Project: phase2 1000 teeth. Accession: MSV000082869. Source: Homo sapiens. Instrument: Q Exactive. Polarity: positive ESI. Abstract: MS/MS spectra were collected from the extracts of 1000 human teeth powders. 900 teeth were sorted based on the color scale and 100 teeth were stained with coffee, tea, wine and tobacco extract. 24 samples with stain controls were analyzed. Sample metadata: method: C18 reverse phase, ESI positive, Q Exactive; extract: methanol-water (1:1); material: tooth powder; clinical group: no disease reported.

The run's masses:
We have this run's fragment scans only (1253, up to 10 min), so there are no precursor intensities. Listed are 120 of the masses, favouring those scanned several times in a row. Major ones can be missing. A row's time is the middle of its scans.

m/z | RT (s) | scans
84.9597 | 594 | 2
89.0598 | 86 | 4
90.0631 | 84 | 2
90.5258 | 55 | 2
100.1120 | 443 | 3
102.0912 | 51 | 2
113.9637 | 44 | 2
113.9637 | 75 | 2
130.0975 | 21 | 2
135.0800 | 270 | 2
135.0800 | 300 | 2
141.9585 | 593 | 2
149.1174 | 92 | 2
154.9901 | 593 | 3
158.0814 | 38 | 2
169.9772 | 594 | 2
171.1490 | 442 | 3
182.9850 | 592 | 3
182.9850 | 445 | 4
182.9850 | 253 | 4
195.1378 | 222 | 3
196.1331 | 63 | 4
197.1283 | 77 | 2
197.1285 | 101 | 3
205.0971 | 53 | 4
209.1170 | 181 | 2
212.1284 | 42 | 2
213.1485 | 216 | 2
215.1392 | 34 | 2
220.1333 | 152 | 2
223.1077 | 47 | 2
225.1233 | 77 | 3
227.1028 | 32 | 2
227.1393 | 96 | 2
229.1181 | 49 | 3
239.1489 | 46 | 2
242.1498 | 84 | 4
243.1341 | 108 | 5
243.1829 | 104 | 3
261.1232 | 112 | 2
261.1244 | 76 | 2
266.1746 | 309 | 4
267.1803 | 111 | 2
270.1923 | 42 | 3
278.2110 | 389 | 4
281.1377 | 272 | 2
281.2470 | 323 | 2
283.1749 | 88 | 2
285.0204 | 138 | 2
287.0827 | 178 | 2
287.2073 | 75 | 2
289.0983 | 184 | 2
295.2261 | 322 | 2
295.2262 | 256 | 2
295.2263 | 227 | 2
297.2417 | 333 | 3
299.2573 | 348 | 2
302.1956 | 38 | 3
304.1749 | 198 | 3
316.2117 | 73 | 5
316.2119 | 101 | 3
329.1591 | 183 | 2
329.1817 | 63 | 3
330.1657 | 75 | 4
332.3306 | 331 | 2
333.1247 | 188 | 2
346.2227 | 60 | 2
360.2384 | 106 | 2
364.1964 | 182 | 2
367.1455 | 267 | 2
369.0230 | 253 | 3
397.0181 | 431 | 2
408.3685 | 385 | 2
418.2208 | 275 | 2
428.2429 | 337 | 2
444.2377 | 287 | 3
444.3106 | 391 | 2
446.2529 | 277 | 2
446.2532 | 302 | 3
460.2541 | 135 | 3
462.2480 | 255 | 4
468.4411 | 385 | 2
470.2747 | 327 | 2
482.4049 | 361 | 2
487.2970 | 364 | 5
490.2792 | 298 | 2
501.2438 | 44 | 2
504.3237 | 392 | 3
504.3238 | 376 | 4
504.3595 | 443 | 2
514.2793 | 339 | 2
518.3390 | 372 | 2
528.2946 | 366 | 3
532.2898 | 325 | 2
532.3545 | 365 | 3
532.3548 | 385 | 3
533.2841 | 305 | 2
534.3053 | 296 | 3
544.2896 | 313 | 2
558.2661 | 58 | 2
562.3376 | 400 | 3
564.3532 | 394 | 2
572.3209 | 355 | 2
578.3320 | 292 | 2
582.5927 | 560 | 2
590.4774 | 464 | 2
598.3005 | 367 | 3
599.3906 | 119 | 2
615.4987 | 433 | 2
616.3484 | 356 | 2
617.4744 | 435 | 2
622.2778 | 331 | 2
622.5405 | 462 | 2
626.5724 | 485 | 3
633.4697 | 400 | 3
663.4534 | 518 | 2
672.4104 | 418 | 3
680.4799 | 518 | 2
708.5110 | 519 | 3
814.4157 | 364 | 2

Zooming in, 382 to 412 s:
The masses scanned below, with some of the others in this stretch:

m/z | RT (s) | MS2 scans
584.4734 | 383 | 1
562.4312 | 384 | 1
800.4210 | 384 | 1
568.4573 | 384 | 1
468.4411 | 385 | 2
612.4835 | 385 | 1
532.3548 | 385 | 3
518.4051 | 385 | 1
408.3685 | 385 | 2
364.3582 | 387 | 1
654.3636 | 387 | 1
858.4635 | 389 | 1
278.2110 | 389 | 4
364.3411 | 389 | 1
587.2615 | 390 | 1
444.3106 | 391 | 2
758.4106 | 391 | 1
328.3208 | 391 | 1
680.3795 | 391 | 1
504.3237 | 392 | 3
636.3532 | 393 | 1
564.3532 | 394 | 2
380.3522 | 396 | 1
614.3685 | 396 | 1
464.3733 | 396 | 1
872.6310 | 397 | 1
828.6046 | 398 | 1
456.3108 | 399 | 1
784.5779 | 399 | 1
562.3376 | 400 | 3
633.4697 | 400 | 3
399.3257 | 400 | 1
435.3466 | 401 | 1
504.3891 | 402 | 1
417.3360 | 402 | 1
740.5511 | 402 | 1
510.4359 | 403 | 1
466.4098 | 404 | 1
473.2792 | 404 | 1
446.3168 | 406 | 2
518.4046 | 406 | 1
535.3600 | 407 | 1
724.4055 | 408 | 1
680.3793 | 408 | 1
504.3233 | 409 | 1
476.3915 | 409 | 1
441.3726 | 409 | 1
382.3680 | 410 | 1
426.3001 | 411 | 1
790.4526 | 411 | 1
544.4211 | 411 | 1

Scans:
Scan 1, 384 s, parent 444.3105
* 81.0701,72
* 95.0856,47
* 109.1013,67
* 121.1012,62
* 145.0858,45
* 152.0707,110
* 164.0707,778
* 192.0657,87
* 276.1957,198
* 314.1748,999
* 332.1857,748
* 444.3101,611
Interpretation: The ion is C27H42NO4+. Confidence 0.99.
Peak assignments: 81.0701: C6H9+ | 95.0856: C7H11+ | 109.1013: C8H13+ | 121.1012: C9H13+ | 145.0858: C7H13O3+ | 152.0707: C8H10NO2+ | 164.0707: C9H10NO2+ | 192.0657: C10H10NO3+ | 276.1957: C17H26NO2+ | 314.1748: C19H24NO3+ | 332.1857: C19H26NO4+ | 444.3101: C27H42NO4+ precursor

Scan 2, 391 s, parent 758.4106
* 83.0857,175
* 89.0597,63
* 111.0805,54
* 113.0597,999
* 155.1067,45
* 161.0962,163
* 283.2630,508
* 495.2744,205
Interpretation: Candidate ion formulas, none certain: C41H60NO12+, score 0.60. If C41H60NO12+: fragment formulas: 495.2744 C30H39O6+, 283.2630 C18H35O2+, 161.0962 C11H13O+, 155.1067 C9H15O2+, 113.0597 C6H9O2+, 111.0805 C7H11O+, 83.0857 C6H11+.

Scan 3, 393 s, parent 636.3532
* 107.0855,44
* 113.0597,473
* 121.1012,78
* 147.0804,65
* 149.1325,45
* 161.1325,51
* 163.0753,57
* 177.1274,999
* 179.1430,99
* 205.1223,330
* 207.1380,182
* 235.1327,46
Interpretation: Tentative composition C37H50NO8+. This ion alone may not settle the call. Confidence 0.58.
Peak assignments: 107.0855: C8H11+ | 113.0597: C6H9O2+ | 121.1012: C9H13+ | 147.0804: C10H11O+ | 149.1325: C11H17+ | 161.1325: C12H17+ | 163.0753: C10H11O2+ | 177.1274: C12H17O+ | 179.1430: C12H19O+ | 205.1223: C13H17O2+ | 207.1380: C13H19O2+ | 235.1327: C14H19O3+

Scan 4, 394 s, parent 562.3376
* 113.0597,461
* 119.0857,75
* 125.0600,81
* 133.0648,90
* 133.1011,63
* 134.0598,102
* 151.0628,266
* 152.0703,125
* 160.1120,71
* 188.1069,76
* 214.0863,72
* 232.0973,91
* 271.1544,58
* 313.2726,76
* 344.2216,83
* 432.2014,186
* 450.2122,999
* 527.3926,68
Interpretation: Tentative composition C31H48NO8+. Confidence 0.53.
Peak assignments: 113.0597: C6H9O2+ | 119.0857: C9H11+ | 125.0600: C7H9O2+ | 133.0648: C9H9O+ | 133.1011: C10H13+ | 134.0598: C8H8NO+ | 151.0628: C8H9NO2+• | 152.0703: C8H10NO2+ | 160.1120: C11H14N+ | 188.1069: C12H14NO+ | 214.0863: C13H12NO2+ | 232.0973: C13H14NO3+ | 271.1544: C14H23O5+ | 313.2726: C19H37O3+ | 344.2216: C21H30NO3+ | 432.2014: C23H30NO7+ | 450.2122: C23H32NO8+

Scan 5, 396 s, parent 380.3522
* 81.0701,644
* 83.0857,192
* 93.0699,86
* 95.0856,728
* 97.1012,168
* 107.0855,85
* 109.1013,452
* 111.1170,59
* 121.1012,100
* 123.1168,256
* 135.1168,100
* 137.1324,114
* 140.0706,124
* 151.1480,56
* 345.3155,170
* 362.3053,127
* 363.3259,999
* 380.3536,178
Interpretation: C24H46NO2+; most likely C24H42O2 as [M+NH4]+. No structure assigned. Confidence 0.84.
Peak assignments: 81.0701: C6H9+ | 83.0857: C6H11+ | 93.0699: C7H9+ | 95.0856: C7H11+ | 97.1012: C7H13+ | 107.0855: C8H11+ | 109.1013: C8H13+ | 111.1170: C8H15+ | 121.1012: C9H13+ | 123.1168: C9H15+ | 135.1168: C10H15+ | 137.1324: C10H17+ | 151.1480: C11H19+ | 345.3155: C24H41O+ loss of H2O + NH3 | 363.3259: C24H43O2+ loss of NH3 | 380.3536: C24H46NO2+ precursor

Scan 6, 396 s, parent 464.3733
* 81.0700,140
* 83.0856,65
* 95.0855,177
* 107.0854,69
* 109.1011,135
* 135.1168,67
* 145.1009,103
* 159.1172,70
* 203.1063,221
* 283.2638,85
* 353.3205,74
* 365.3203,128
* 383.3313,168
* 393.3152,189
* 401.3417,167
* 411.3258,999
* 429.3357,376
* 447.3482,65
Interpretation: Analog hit: cholestan-6-oxo-3,5-diol (LMST01010126) | CC(C)CCCC(C)C1CCC2C3CC(=O)C4(O)CC(O)CCC4(C)C3CCC12C | [M+NH4]+ | delta +27.9949 | +CO. Likely C28H46O4, observed as [M+NH4]+. The scaffold is a hypothesis.
Peak assignments: 81.0700: C6H9+ | 83.0856: C6H11+ | 95.0855: C7H11+ | 109.1011: C8H13+ | 135.1168: C10H15+ | 145.1009: C11H13+ | 159.1172: C12H15+ | 203.1063: C13H15O2+ | 365.3203: C27H41+ | 383.3313: C27H43O+ | 393.3152: C28H41O+ | 401.3417: C27H45O2+ loss of CH5NO2 | 411.3258: C28H43O2+ loss of 2 H2O + NH3 | 429.3357: C28H45O3+ loss of H2O + NH3 | 447.3482: C28H47O4+ loss of NH3

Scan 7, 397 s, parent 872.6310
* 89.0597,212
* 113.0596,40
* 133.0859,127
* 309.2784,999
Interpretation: C44H90NO15+; most likely C44H86O15 as [M+NH4]+. No structure assigned. Confidence 0.93.
Candidates for C44H86O15 [M+NH4]+, with the chance of each: CCCCCCCCC=CCCCCCCCC(=O)OCCOCCOCCOCCOCCOCCOCCOCCOCCOCCOCCOCCOCCO (in silico) (0.20) | other (0.80)
Peak assignments: 89.0597: C4H9O2+ | 113.0596: C6H9O2+ | 133.0859: C6H13O3+ | 309.2784: C20H37O2+

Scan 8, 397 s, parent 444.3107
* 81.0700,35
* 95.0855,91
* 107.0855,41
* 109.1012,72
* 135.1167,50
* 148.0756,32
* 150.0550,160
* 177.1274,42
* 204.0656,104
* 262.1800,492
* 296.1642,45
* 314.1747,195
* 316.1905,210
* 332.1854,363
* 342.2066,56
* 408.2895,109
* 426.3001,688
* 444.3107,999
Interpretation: The ion is C27H42NO4+. Confidence 1.00.
Peak assignments: 81.0700: C6H9+ | 95.0855: C7H11+ | 107.0855: C8H11+ | 109.1012: C8H13+ | 135.1167: C10H15+ | 148.0756: C9H10NO+ | 150.0550: C8H8NO2+ | 177.1274: C12H17O+ | 204.0656: C11H10NO3+ | 262.1800: C16H24NO2+ | 314.1747: C19H24NO3+ | 316.1905: C19H26NO3+ | 332.1854: C19H26NO4+ | 342.2066: C21H28NO3+ | 408.2895: C27H38NO2+ loss of 2 H2O | 426.3001: C27H40NO3+ loss of H2O | 444.3107: C27H42NO4+ precursor

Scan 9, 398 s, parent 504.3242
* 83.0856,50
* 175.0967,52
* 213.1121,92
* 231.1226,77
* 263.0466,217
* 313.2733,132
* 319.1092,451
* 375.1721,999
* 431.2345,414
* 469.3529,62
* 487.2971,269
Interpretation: Tentatively CC(C)(C)c1cc2c(c(C(C)(C)C)c1)OP(=O)(O)Oc1c(cc(C(C)(C)C)cc1C(C)(C)C)C2 (C29H43O4P, [M+NH4]+). Confidence 0.62.
Candidates for C29H43O4P [M+NH4]+, with the chance of each: CC(C)(C)c1cc2c(c(C(C)(C)C)c1)OP(=O)(O)Oc1c(cc(C(C)(C)C)cc1C(C)(C)C)C2 (0.62) | other (0.38)
Peak assignments: 83.0856: C6H11+ | 263.0466: C13H12O4P+ | 319.1092: C17H20O4P+ | 375.1721: C21H28O4P+ | 431.2345: C25H36O4P+ loss of C4H11N | 487.2971: C29H44O4P+ loss of NH3

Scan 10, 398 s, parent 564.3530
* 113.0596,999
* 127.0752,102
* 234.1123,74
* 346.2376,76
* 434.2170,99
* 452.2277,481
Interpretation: The ion is C31H50NO8+. Confidence 0.96.
Peak assignments: 113.0596: C6H9O2+ | 127.0752: C7H11O2+ | 234.1123: C13H16NO3+ | 346.2376: C21H32NO3+ | 434.2170: C23H32NO7+ | 452.2277: C23H34NO8+

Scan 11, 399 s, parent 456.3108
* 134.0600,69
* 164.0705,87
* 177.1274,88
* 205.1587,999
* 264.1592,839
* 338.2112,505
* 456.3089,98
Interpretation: C28H42NO4+; most likely C28H41NO4 as [M+H]+. No structure assigned. Confidence 0.72.
Peak assignments: 134.0600: C8H8NO+ | 164.0705: C9H10NO2+ | 177.1274: C12H17O+ | 205.1587: C14H21O+ | 264.1592: C15H22NO3+ | 338.2112: C22H28NO2+ | 456.3089: C28H42NO4+ precursor

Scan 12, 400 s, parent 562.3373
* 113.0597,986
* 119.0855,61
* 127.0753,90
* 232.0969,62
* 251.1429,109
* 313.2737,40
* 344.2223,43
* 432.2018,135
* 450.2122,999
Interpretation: Tentative composition C31H48NO8+. Confidence 0.53.
Peak assignments: 113.0597: C6H9O2+ | 119.0855: C9H11+ | 127.0753: C7H11O2+ | 232.0969: C13H14NO3+ | 251.1429: C18H19O+ | 313.2737: C19H37O3+ | 344.2223: C21H30NO3+ | 432.2018: C23H30NO7+ | 450.2122: C23H32NO8+

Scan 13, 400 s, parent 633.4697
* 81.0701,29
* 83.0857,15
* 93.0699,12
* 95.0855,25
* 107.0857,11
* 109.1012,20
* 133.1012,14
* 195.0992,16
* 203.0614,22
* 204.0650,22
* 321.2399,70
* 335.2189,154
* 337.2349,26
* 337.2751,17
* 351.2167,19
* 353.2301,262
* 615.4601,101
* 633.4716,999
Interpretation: C36H66NaO7+; most likely C36H66O7 as [M+Na]+. No structure assigned. Confidence 0.84. Class: Fatty Acyls.
Candidates for C36H66O7 [M+Na]+, with the chance of each: CCCCCCC(O)CC=CCCCCCCCC(=O)OOOC(=O)CCCCCCCC=CCC(O)CCCCCC (0.17) | CCCCCC=CCC(O)C(O)CCCCCCCC(=O)OOC(=O)CCCCCCCC=CCC(O)CCCCCC (in silico) (0.13) | other (0.70)
Peak assignments: 81.0701: C6H9+ | 83.0857: C6H11+ | 93.0699: C7H9+ | 95.0855: C7H11+ | 107.0857: C8H11+ | 109.1012: C8H13+ | 133.1012: C10H13+ | 195.0992: C9H16NaO3+ | 321.2399: C18H34NaO3+ | 335.2189: C18H32NaO4+ | 337.2349: C18H34NaO4+ | 337.2751: C21H37O3+ | 351.2167: C20H31O5+ | 353.2301: C18H34NaO5+ | 615.4601: C36H64NaO6+ loss of H2O | 633.4716: C36H66NaO7+ precursor

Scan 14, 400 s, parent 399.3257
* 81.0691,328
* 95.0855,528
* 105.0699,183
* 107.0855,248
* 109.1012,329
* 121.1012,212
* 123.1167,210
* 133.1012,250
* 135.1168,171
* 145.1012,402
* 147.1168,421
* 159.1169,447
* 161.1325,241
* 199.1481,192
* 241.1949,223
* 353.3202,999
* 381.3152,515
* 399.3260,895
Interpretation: The ion is C27H43O2+. Confidence 1.00.
Peak assignments: 81.0691: C6H9+ | 95.0855: C7H11+ | 105.0699: C8H9+ | 107.0855: C8H11+ | 109.1012: C8H13+ | 121.1012: C9H13+ | 123.1167: C9H15+ | 133.1012: C10H13+ | 135.1168: C10H15+ | 145.1012: C11H13+ | 147.1168: C11H15+ | 159.1169: C12H15+ | 161.1325: C12H17+ | 199.1481: C15H19+ | 241.1949: C18H25+ | 353.3202: C26H41+ loss of CH2O2 | 381.3152: C27H41O+ loss of H2O | 399.3260: C27H43O2+ precursor

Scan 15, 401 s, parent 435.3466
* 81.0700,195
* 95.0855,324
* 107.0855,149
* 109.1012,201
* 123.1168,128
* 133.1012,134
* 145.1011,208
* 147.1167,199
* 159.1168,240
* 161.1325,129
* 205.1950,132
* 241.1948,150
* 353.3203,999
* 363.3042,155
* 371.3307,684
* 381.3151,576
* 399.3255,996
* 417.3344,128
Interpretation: The ion is C27H47O4+. Confidence 1.00.
Peak assignments: 81.0700: C6H9+ | 95.0855: C7H11+ | 107.0855: C8H11+ | 109.1012: C8H13+ | 123.1168: C9H15+ | 133.1012: C10H13+ | 145.1011: C11H13+ | 147.1167: C11H15+ | 159.1168: C12H15+ | 161.1325: C12H17+ | 205.1950: C15H25+ | 353.3203: C26H41+ | 363.3042: C27H39+ | 371.3307: C26H43O+ loss of CH2O2 + H2O | 381.3151: C27H41O+ loss of 3 H2O | 399.3255: C27H43O2+ loss of 2 H2O | 417.3344: C27H45O3+ loss of H2O

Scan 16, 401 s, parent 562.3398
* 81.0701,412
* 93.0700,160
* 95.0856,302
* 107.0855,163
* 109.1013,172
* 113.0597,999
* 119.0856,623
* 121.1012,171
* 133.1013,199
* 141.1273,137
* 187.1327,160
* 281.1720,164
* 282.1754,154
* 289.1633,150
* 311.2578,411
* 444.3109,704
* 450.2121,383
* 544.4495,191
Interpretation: Low-mass fragments fit 141.1273 C9H17O+, 133.1013 C10H13+, 121.1012 C9H13+, 119.0856 C9H11+, 113.0597 C6H9O2+, 109.1013 C8H13+, 107.0855 C8H11+, 95.0856 C7H11+, 93.0700 C7H9+, 81.0701 C6H9+.

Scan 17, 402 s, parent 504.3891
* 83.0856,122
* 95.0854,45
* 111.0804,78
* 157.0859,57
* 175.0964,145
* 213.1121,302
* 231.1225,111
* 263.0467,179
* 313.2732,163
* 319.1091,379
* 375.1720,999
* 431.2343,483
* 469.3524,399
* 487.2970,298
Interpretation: The ion is C27H54NO7+. This scan alone may not settle the call. Some main peaks are unassigned, so the spectrum may be mixed.

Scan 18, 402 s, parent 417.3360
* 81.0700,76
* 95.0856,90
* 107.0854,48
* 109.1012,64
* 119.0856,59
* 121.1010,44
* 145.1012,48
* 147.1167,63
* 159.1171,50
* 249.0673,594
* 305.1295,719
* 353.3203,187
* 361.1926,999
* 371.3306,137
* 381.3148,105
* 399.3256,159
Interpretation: The ion is C27H45O3+. Some main peaks are unassigned, so the spectrum may be mixed.

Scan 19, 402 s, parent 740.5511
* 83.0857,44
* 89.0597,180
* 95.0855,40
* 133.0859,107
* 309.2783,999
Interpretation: C38H78NO12+; most likely C38H74O12 as [M+NH4]+. No structure assigned. Confidence 0.99. Class: Fatty Acyls.
Candidates for C38H74O12 [M+NH4]+, with the chance of each: CCCCCCCCC=CCCCCCCCC(=O)OCCOCCOCCOCCOCCOCCOCCOCCOCCOCCO (in silico) (0.22) | other (0.78)
Peak assignments: 83.0857: C6H11+ | 89.0597: C4H9O2+ | 95.0855: C7H11+ | 133.0859: C6H13O3+ | 309.2783: C20H37O2+

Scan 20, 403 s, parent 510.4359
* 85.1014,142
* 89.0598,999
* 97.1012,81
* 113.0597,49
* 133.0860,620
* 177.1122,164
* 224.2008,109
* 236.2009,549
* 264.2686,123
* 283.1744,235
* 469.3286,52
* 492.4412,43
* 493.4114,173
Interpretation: The ion is C27H60NO7+. Confidence 1.00. Class: Organooxygen compounds.
Peak assignments: 85.1014: C6H13+ | 97.1012: C7H13+ | 113.0597: C6H9O2+ | 224.2008: C14H26NO+ | 236.2009: C15H26NO+ | 264.2686: C18H34N+ | 283.1744: C12H27O7+ | 493.4114: C27H57O7+ loss of NH3

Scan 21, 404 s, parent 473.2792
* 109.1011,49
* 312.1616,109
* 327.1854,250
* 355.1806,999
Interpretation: Tentative composition C30H37N2O3+. Confidence 0.70.
Peak assignments: 109.1011: C8H13+ | 312.1616: C22H20N2+• | 327.1854: C23H23N2+ | 355.1806: C24H23N2O+

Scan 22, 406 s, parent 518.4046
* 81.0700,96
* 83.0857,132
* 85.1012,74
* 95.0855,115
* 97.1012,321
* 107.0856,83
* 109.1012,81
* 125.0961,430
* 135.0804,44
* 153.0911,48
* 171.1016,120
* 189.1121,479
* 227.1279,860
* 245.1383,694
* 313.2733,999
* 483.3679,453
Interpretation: Tentative composition C28H56NO7+.
Peak assignments: 81.0700: C6H9+ | 83.0857: C6H11+ | 85.1012: C6H13+ | 95.0855: C7H11+ | 97.1012: C7H13+ | 107.0856: C8H11+ | 109.1012: C8H13+ | 125.0961: C8H13O+ | 135.0804: C9H11O+ | 153.0911: C9H13O2+ | 171.1016: C9H15O3+ | 189.1121: C9H17O4+ | 227.1279: C12H19O4+ | 245.1383: C12H21O5+ | 313.2733: C19H37O3+ | 483.3679: C28H51O6+ loss of H2O + NH3

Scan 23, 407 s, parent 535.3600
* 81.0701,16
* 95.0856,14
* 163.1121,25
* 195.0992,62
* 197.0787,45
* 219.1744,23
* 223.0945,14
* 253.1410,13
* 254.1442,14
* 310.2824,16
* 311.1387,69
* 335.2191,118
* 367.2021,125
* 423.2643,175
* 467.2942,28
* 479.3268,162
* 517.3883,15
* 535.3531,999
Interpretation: Low-mass fragments fit 163.1121 C11H15O+, 95.0856 C7H11+, 81.0701 C6H9+.

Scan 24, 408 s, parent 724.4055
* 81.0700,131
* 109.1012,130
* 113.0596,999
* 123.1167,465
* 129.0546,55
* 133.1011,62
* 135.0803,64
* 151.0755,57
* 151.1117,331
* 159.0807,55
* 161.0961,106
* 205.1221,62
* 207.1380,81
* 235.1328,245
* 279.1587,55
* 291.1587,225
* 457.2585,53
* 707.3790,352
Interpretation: Mass differences fit NH3 to 707.3790. Candidate ion formulas, none certain: C41H58NO10+, score 0.67. Top candidate: [M+NH4]+ of C41H54O10. If C41H58NO10+: assigned product ions: 707.3790 C41H55O10+, 457.2585 C27H37O6+, 291.1587 C17H23O4+, 279.1587 C16H23O4+, 235.1328 C14H19O3+, 207.1380 C13H19O2+, 205.1221 C13H17O2+, 161.0961 C11H13O+, 159.0807 C11H11O+, 151.1117 C10H15O+, 151.0755 C9H11O2+, 135.0803 C9H11O+, 133.1011 C10H13+, 129.0546 C6H9O3+, 123.1167 C9H15+, 113.0596 C6H9O2+, 109.1012 C8H13+, 81.0700 C6H9+.

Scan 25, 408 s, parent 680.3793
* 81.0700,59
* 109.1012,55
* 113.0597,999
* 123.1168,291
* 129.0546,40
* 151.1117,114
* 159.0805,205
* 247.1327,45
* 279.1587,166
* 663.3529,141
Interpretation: Mass differences fit NH3 to 663.3529. Candidate ion formulas, none certain: C39H54NO9+, score 0.72; C31H58N3O11S+, score 0.10. If C39H54NO9+: peaks explained: 663.3529 C39H51O9+, 279.1587 C16H23O4+, 247.1327 C15H19O3+, 159.0805 C11H11O+, 151.1117 C10H15O+, 129.0546 C6H9O3+, 123.1168 C9H15+, 113.0597 C6H9O2+, 109.1012 C8H13+, 81.0700 C6H9+.

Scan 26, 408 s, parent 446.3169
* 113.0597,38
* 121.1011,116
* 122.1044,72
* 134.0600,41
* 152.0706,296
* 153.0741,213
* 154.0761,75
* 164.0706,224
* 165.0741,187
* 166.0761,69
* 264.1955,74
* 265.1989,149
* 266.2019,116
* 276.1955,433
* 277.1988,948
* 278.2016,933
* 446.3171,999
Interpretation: Low-mass fragments fit 152.0706 C8H10NO2+, 121.1011 C9H13+.

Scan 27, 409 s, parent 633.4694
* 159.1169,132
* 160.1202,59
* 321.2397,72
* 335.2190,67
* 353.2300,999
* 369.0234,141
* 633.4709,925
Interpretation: C36H66NaO7+; most likely C36H66O7 as [M+Na]+. No structure assigned. Confidence 0.84. Class: Fatty Acyls.
Candidates for C36H66O7 [M+Na]+, with the chance of each: CCCCCCC(O)CC=CCCCCCCCC(=O)OOOC(=O)CCCCCCCC=CCC(O)CCCCCC (0.16) | CCCCCC=CCC(O)C(O)CCCCCCCC(=O)OOC(=O)CCCCCCCC=CCC(O)CCCCCC (in silico) (0.14) | other (0.70)
Peak assignments: 159.1169: C12H15+ | 321.2397: C18H34NaO3+ | 335.2190: C18H32NaO4+ | 353.2300: C18H34NaO5+ | 633.4709: C36H66NaO7+ precursor

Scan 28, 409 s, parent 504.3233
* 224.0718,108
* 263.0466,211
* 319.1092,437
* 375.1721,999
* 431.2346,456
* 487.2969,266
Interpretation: Tentatively CC(C)(C)c1cc2c(c(C(C)(C)C)c1)OP(=O)(O)Oc1c(cc(C(C)(C)C)cc1C(C)(C)C)C2 (C29H43O4P, [M+NH4]+). Confidence 0.63.
Candidates for C29H43O4P [M+NH4]+, with the chance of each: CC(C)(C)c1cc2c(c(C(C)(C)C)c1)OP(=O)(O)Oc1c(cc(C(C)(C)C)cc1C(C)(C)C)C2 (0.63) | other (0.37)
Peak assignments: 263.0466: C13H12O4P+ | 319.1092: C17H20O4P+ | 375.1721: C21H28O4P+ | 431.2346: C25H36O4P+ loss of C4H11N | 487.2969: C29H44O4P+ loss of NH3

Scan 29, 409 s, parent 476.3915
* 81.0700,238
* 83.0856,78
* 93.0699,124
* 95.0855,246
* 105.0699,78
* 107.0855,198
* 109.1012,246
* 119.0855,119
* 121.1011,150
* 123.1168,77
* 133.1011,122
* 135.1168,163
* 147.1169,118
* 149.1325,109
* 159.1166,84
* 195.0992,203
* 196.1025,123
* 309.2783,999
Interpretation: Low-mass fragments fit 159.1166 C12H15+, 149.1325 C11H17+, 147.1169 C11H15+, 135.1168 C10H15+, 133.1011 C10H13+, 123.1168 C9H15+, 121.1011 C9H13+, 119.0855 C9H11+, 109.1012 C8H13+, 107.0855 C8H11+, 105.0699 C8H9+, 95.0855 C7H11+, 93.0699 C7H9+, 83.0856 C6H11+, 81.0700 C6H9+.

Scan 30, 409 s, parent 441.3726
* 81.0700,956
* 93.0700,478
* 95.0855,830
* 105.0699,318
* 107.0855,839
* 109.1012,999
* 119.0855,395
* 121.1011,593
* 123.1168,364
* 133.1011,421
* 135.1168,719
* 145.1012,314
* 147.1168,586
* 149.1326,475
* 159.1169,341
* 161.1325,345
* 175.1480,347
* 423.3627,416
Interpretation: C30H49O2+; most likely C30H48O2 as [M+H]+. No structure assigned. Confidence 0.83. Class: Prenol lipids.
Candidates for C30H48O2 [M+H]+, with the chance of each: allobetulone, CC1(C)CCC23CCC4(C)C(CCC5C6(C)CCC(=O)C(C)(C)C6CCC54C)C2C1OC3 (0.08) | Canophyllal, CC1C(=O)CCC2C1(C)CCC1C2(C)CCC2(C)C3CC(C)(C)CCC3(C=O)CCC12C (0.06) | other (0.86)
Peak assignments: 81.0700: C6H9+ | 93.0700: C7H9+ | 95.0855: C7H11+ | 105.0699: C8H9+ | 107.0855: C8H11+ | 109.1012: C8H13+ | 119.0855: C9H11+ | 121.1011: C9H13+ | 123.1168: C9H15+ | 133.1011: C10H13+ | 135.1168: C10H15+ | 145.1012: C11H13+ | 147.1168: C11H15+ | 149.1326: C11H17+ | 159.1169: C12H15+ | 161.1325: C12H17+ | 175.1480: C13H19+ | 423.3627: C30H47O+ loss of H2O

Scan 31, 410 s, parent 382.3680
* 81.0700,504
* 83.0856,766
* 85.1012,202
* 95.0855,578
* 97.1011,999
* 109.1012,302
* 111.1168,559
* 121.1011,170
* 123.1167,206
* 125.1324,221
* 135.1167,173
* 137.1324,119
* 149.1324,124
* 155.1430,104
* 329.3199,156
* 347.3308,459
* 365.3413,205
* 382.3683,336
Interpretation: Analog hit: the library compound | NCCCCCCCCCCCCCCCC(=O)C1CCCCC1 | [M+H]+ | delta +44.0262 | +C2H4O. So [M+H]+ of C24H47NO2. The scaffold is a hypothesis.
Peak assignments: 81.0700: C6H9+ | 83.0856: C6H11+ | 85.1012: C6H13+ | 95.0855: C7H11+ | 97.1011: C7H13+ | 109.1012: C8H13+ | 111.1168: C8H15+ | 121.1011: C9H13+ | 123.1167: C9H15+ | 125.1324: C9H17+ | 135.1167: C10H15+ | 149.1324: C11H17+ | 155.1430: C10H19O+ | 347.3308: C24H43O+ loss of H2O + NH3 | 365.3413: C24H45O2+ loss of NH3 | 382.3683: C24H48NO2+ precursor

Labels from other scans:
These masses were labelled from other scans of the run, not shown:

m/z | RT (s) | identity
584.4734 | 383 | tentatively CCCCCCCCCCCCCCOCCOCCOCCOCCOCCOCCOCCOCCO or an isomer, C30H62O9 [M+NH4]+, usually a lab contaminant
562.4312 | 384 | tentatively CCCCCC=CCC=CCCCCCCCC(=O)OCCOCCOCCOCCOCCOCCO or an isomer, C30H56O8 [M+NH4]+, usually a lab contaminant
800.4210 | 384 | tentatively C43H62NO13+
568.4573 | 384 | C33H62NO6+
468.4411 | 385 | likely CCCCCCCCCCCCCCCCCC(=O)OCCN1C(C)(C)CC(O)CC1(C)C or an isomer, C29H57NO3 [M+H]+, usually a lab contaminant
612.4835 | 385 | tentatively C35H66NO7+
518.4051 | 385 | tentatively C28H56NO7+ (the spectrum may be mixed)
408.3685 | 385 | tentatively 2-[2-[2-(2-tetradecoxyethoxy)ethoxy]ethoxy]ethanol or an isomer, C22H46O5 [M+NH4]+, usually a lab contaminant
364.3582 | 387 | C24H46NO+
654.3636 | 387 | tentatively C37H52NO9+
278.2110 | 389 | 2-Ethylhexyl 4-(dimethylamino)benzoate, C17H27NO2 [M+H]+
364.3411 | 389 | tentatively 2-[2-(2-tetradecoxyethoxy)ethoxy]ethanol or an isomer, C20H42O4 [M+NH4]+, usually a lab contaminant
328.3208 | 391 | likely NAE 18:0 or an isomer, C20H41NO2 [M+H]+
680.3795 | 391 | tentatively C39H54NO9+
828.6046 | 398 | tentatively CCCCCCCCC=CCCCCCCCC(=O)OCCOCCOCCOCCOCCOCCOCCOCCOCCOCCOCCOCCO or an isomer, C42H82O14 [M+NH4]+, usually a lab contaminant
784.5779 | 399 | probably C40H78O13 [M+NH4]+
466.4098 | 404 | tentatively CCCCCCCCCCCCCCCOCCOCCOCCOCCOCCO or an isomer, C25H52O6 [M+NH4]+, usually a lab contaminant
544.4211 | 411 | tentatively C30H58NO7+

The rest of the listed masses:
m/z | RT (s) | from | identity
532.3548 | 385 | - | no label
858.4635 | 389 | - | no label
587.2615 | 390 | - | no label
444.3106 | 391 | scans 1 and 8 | C27H42NO4+
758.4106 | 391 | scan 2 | no label
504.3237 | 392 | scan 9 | tentatively CC(C)(C)c1cc2c(c(C(C)(C)C)c1)OP(=O)(O)Oc1c(cc(C(C)(C)C)cc1C(C)(C)C)C2, C29H43O4P [M+NH4]+, usually a lab contaminant
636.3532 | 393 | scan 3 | tentatively C37H50NO8+
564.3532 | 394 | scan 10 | C31H50NO8+
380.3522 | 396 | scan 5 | probably C24H42O2 [M+NH4]+
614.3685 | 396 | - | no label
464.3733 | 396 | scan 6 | probably C28H46O4 [M+NH4]+
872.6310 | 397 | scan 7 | probably C44H86O15 [M+NH4]+
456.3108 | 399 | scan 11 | probably C28H41NO4 [M+H]+
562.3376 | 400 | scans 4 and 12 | tentatively C31H48NO8+
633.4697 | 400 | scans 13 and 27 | probably C36H66O7 [M+Na]+
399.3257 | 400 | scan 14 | C27H43O2+
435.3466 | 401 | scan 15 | C27H47O4+
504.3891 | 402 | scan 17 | probably C27H54NO7+ (the spectrum may be mixed)
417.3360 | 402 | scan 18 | probably C27H45O3+ (the spectrum may be mixed)
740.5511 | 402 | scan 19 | probably C38H74O12 [M+NH4]+
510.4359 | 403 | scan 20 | C27H60NO7+
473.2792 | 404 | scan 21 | tentatively C30H37N2O3+
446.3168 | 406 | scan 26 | no label
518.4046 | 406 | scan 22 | tentatively C28H56NO7+
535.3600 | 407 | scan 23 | no label
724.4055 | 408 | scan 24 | no label
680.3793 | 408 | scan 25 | no label
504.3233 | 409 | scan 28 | tentatively CC(C)(C)c1cc2c(c(C(C)(C)C)c1)OP(=O)(O)Oc1c(cc(C(C)(C)C)cc1C(C)(C)C)C2, C29H43O4P [M+NH4]+, usually a lab contaminant
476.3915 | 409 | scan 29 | no label
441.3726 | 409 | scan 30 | probably C30H48O2 [M+H]+
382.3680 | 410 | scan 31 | probably C24H47NO2 [M+H]+
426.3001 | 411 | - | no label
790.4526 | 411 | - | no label